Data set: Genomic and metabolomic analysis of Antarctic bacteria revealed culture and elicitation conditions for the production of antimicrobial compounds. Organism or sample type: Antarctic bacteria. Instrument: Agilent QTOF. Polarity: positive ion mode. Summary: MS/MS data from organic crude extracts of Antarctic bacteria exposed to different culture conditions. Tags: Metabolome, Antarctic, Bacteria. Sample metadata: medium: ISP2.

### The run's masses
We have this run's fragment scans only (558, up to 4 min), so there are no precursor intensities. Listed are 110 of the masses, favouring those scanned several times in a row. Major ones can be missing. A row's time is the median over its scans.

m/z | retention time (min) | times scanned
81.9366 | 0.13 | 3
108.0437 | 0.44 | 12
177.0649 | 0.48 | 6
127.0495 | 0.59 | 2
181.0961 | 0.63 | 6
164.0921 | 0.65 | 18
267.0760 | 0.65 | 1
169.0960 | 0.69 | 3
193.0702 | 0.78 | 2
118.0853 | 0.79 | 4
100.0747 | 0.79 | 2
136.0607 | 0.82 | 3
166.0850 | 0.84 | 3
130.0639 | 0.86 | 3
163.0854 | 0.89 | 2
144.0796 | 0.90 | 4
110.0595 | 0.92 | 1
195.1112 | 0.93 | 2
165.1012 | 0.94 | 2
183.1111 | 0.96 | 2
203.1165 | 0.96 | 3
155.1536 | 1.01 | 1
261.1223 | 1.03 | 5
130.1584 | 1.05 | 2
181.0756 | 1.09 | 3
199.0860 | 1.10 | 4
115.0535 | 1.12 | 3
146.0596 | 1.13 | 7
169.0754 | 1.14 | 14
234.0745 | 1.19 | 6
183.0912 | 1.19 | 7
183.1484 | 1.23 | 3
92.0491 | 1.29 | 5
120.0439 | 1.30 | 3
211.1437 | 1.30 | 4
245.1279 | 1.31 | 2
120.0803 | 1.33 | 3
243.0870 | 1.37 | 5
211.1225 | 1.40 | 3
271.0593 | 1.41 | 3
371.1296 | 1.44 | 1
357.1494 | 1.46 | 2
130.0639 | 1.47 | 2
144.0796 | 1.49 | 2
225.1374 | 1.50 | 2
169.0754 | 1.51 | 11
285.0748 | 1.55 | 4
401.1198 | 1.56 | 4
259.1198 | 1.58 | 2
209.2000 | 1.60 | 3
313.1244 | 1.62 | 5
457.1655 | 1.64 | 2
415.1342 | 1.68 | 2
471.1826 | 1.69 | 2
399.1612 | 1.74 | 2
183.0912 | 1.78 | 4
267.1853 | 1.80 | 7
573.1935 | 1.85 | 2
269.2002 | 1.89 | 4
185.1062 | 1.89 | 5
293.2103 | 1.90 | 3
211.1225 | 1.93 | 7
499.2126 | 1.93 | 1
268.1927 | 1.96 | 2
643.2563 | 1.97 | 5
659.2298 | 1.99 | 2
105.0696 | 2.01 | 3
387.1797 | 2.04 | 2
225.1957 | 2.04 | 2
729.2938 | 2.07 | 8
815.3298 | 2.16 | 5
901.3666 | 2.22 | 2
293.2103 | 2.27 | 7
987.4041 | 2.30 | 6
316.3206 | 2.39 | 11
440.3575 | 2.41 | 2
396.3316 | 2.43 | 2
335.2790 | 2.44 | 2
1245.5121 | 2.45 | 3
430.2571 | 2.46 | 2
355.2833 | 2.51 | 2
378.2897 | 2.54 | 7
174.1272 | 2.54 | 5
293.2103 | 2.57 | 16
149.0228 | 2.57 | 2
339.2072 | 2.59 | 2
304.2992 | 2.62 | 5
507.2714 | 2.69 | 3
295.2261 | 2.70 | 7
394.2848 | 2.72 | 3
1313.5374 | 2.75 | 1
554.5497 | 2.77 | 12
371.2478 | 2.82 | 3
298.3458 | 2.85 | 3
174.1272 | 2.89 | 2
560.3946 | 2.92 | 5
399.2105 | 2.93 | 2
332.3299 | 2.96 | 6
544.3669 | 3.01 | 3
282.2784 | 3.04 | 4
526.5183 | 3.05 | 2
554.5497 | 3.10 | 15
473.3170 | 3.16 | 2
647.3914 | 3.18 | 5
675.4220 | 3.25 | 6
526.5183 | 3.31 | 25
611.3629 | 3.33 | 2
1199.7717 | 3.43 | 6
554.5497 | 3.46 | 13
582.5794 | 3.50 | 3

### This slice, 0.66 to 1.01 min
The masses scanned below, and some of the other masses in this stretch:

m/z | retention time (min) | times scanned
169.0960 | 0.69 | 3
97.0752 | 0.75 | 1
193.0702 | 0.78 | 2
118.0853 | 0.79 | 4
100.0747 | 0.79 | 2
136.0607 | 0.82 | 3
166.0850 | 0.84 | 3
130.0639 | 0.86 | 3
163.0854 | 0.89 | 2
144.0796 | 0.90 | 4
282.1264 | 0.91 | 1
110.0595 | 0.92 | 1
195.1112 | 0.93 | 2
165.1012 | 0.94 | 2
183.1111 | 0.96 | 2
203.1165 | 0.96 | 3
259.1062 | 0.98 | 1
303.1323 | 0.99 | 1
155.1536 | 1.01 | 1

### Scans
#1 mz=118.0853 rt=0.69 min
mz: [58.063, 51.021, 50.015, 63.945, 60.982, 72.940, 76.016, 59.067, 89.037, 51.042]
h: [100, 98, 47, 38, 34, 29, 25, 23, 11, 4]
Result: The ion is C5H12NO2+. A better scan would help confirm this.
Annotated peaks: 51.021 C4H3+ | 58.063 C3H8N+ (loss of C2H4O2)

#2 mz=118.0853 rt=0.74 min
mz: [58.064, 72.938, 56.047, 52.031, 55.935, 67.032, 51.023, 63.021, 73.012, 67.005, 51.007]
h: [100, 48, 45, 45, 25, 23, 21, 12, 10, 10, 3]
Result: Ion formula probably C5H12NO2+. Much of the strong signal is not assigned to this ion.

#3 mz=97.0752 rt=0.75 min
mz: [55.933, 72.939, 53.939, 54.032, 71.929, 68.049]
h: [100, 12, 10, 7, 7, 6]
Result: Ion formula probably C5H9N2+. This ion alone may not settle the call. Much of the strong signal is not assigned to this ion.

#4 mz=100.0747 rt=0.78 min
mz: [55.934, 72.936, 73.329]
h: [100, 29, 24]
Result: Ion formula probably C5H10NO+. Much of the strong signal is not assigned to this ion.

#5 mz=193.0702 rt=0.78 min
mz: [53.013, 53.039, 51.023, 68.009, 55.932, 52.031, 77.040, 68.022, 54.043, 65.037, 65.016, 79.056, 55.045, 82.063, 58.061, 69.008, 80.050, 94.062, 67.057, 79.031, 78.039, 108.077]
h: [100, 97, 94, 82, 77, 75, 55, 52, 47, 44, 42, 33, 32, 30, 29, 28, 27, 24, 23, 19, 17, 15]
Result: By mass alone: 80.050 C5H6N+, 69.008 C2HN2O+, 53.039 C4H5+, 53.013 C2HN2+, 51.023 C4H3+.

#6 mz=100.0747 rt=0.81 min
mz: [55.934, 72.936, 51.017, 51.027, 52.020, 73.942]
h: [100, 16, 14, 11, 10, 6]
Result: Ion formula probably C5H10NO+. Much of the strong signal is not assigned to this ion.

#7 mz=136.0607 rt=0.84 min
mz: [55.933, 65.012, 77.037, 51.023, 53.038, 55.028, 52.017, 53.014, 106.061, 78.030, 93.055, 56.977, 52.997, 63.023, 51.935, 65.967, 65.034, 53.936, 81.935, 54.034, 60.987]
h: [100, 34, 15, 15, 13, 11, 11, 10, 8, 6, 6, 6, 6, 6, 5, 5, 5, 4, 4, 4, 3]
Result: Ion formula probably C5H6N5+. Much of the strong signal is not assigned to this ion.

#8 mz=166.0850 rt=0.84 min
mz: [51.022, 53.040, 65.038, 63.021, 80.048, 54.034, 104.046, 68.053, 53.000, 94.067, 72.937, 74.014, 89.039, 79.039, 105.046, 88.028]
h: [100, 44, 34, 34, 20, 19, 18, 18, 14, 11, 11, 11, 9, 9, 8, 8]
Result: C9H12NO2+; most likely C9H11NO2 as [M+H]+. No structure assigned.
Ranked candidates for C9H11NO2 [M+H]+: 4-Hydroxy-1-(3-pyridinyl)-1-butanone, O=C(CCCO)c1cccnc1: 0.21 | OCCOC=Nc1ccccc1 (in silico): 0.09 | 5-morpholin-4-ylpent-2-en-4-ynal, O=CC=CC#CN1CCOCC1: 0.08 | none of these: 0.62
Annotated peaks: 51.022 C4H3+ (loss of C5H9NO2) | 53.040 C4H5+ (loss of C5H7NO2) | 54.034 C3H4N+ (loss of C6H8O2) | 65.038 C5H5+ (loss of C4H7NO2) | 80.048 C5H6N+ (loss of C4H6O2) | 89.039 C7H5+ (loss of C2H7NO2)

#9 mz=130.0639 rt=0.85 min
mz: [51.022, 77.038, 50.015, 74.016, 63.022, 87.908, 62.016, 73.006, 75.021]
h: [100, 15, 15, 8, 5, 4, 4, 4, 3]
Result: Level 2: Quinoline | C9H7N | [M+H]+ | c1ccc2ncccc2c1. (Organoheterocyclic compounds > Quinolines and derivatives).
Annotated peaks: 51.022 C4H3+ (loss of C5H5N) | 63.022 C5H3+ (loss of C4H5N) | 77.038 C6H5+ phenyl

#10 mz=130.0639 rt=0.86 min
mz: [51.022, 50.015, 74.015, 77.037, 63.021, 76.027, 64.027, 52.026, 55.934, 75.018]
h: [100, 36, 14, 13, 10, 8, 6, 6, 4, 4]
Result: Neutral formula C9H7N ([M+H]+); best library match Quinoline, SMILES c1ccc2ncccc2c1.
Annotated peaks: 51.022 C4H3+ (loss of C5H5N) | 63.021 C5H3+ (loss of C4H5N) | 77.037 C6H5+ phenyl

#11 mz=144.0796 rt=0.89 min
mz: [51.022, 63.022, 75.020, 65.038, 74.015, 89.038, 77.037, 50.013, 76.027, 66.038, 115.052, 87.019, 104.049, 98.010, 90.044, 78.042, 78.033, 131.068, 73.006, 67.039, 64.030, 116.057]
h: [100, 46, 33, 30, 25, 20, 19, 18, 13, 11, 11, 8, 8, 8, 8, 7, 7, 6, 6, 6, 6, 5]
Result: The ion is C10H10N+. Class: Quinolines and derivatives.
Annotated peaks: 51.022 C4H3+ (loss of C6H7N) | 63.022 C5H3+ (loss of C5H7N) | 65.038 C5H5+ (loss of C5H5N) | 77.037 C6H5+ (loss of C4H5N) | 78.033 C5H4N+ (loss of C5H6) | 89.038 C7H5+ (loss of C3H5N) | 104.049 C7H6N+ (loss of C3H4)

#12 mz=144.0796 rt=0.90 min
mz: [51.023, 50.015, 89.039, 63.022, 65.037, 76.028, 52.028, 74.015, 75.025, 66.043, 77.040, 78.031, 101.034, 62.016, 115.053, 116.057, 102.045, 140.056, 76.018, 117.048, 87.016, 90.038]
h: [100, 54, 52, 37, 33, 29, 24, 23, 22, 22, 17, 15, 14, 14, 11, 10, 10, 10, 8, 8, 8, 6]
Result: The ion is C10H10N+. Class: Quinolines and derivatives.
Annotated peaks: 51.023 C4H3+ (loss of C6H7N) | 63.022 C5H3+ (loss of C5H7N) | 77.040 C6H5+ (loss of C4H5N) | 89.039 C7H5+ (loss of C3H5N) | 115.053 C9H7+ (loss of CH3N)

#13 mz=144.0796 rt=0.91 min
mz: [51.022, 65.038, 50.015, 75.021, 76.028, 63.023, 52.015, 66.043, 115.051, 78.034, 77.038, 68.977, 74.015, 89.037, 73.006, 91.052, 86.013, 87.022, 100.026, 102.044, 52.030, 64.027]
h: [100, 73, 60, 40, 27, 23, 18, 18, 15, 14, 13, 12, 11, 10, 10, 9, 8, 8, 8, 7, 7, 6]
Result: The ion is C10H10N+. Class: Quinolines and derivatives.
Annotated peaks: 51.022 C4H3+ (loss of C6H7N) | 63.023 C5H3+ (loss of C5H7N) | 65.038 C5H5+ (loss of C5H5N) | 77.038 C6H5+ (loss of C4H5N) | 78.034 C5H4N+ (loss of C5H6) | 89.037 C7H5+ (loss of C3H5N)

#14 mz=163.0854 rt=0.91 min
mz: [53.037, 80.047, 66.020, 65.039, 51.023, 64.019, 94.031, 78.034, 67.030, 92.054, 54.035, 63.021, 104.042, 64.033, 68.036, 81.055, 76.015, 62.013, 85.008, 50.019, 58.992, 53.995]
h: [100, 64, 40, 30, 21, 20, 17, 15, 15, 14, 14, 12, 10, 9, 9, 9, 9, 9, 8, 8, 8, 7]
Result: C9H11N2O+; most likely C9H10N2O as [M+H]+. No structure assigned.
Annotated peaks: 51.023 C4H3+ (loss of C5H8N2O) | 53.037 C4H5+ (loss of C5H6N2O) | 54.035 C3H4N+ (loss of C6H7NO) | 63.021 C5H3+ (loss of C4H8N2O) | 64.019 C4H2N+ (loss of C5H9NO) | 65.039 C5H5+ (loss of C4H6N2O) | 67.030 C3H3N2+ (loss of C6H8O) | 78.034 C5H4N+ (loss of C4H7NO)

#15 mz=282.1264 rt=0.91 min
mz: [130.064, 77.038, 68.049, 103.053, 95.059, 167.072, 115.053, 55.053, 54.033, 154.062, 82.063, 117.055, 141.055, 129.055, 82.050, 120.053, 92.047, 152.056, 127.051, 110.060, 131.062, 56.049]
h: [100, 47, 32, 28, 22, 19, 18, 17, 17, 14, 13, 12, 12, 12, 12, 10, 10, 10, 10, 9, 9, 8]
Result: By mass alone: 56.049 C3H6N+, 55.053 C4H7+, 54.033 C3H4N+.

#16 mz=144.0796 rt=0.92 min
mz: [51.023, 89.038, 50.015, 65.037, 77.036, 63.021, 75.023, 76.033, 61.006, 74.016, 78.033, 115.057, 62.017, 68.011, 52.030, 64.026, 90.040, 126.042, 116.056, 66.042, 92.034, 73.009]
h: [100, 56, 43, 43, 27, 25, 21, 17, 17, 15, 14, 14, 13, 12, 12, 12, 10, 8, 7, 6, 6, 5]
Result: The ion is C10H10N+.
Annotated peaks: 51.023 C4H3+ (loss of C6H7N) | 63.021 C5H3+ (loss of C5H7N) | 65.037 C5H5+ (loss of C5H5N) | 78.033 C5H4N+ (loss of C5H6) | 89.038 C7H5+ (loss of C3H5N)

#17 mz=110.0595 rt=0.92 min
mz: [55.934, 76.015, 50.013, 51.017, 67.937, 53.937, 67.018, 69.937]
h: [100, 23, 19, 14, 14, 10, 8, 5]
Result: Ion formula probably C6H8NO+. Much of the strong signal is not assigned to this ion.

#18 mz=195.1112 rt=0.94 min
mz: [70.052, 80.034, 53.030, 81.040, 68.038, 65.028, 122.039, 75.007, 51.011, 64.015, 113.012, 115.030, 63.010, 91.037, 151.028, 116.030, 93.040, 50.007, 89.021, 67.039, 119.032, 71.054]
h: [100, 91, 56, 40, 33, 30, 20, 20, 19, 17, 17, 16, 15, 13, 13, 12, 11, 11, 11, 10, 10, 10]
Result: Ion formula probably C10H15N2O2+. A better scan would help confirm this. Much of the strong signal is not assigned to this ion.

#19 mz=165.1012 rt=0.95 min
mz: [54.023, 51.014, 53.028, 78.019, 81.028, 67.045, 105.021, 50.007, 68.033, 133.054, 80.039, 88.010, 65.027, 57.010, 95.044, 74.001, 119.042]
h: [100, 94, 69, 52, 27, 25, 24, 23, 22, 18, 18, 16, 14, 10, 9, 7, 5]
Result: Ion formula probably C9H13N2O+. This ion alone may not settle the call. Much of the strong signal is not assigned to this ion.

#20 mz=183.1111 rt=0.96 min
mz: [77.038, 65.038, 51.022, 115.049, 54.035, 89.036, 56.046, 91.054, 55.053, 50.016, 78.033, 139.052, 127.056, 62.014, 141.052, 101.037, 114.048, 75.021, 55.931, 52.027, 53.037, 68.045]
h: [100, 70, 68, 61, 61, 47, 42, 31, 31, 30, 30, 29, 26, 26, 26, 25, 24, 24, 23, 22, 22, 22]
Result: Losses from the precursor: C5H8 to 115.049. By mass alone: 115.049 C4H7N2O2+, 55.053 C4H7+. Ranked ion formulas (unconfirmed): C9H15N2O2+ 0.17.

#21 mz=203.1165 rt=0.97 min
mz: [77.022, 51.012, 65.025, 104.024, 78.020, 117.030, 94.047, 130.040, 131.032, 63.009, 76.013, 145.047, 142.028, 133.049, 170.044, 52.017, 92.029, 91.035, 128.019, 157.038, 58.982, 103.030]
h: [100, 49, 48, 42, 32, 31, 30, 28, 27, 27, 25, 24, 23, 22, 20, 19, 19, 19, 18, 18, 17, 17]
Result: Ion formula probably C10H16N2NaO+. This ion alone may not settle the call.
Annotated peaks: 117.030 C6H6NaO+ (loss of C4H10N2)

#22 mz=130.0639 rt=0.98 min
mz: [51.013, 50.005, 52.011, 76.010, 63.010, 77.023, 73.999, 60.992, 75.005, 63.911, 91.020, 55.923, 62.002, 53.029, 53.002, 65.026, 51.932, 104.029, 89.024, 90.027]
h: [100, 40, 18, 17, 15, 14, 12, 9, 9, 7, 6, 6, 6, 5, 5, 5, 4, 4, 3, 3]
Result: Ion formula probably C9H8N+. Much of the strong signal is not assigned to this ion.

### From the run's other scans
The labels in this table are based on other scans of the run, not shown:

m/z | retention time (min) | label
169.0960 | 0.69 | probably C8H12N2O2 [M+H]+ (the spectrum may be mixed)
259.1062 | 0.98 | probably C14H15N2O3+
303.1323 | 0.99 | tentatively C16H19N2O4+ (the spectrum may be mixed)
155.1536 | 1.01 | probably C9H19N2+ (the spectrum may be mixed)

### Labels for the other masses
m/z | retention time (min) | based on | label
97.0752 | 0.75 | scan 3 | tentatively C5H9N2+ (the spectrum may be mixed)
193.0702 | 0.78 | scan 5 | no label
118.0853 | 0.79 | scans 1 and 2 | probably C5H12NO2+
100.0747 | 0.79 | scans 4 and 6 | tentatively C5H10NO+ (the spectrum may be mixed)
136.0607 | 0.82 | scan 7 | tentatively C5H6N5+ (the spectrum may be mixed)
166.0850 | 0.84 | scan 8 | probably C9H11NO2 [M+H]+
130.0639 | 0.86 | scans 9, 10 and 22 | putatively Quinoline, C9H7N [M+H]+
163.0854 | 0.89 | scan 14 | probably C9H10N2O [M+H]+
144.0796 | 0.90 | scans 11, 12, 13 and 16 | C10H10N+
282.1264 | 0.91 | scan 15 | no label
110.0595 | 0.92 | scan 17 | tentatively C6H8NO+ (the spectrum may be mixed)
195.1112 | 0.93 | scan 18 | tentatively C10H15N2O2+ (the spectrum may be mixed)
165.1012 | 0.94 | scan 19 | tentatively C9H13N2O+ (the spectrum may be mixed)
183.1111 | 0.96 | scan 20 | no label
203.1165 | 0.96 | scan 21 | tentatively C10H16N2NaO+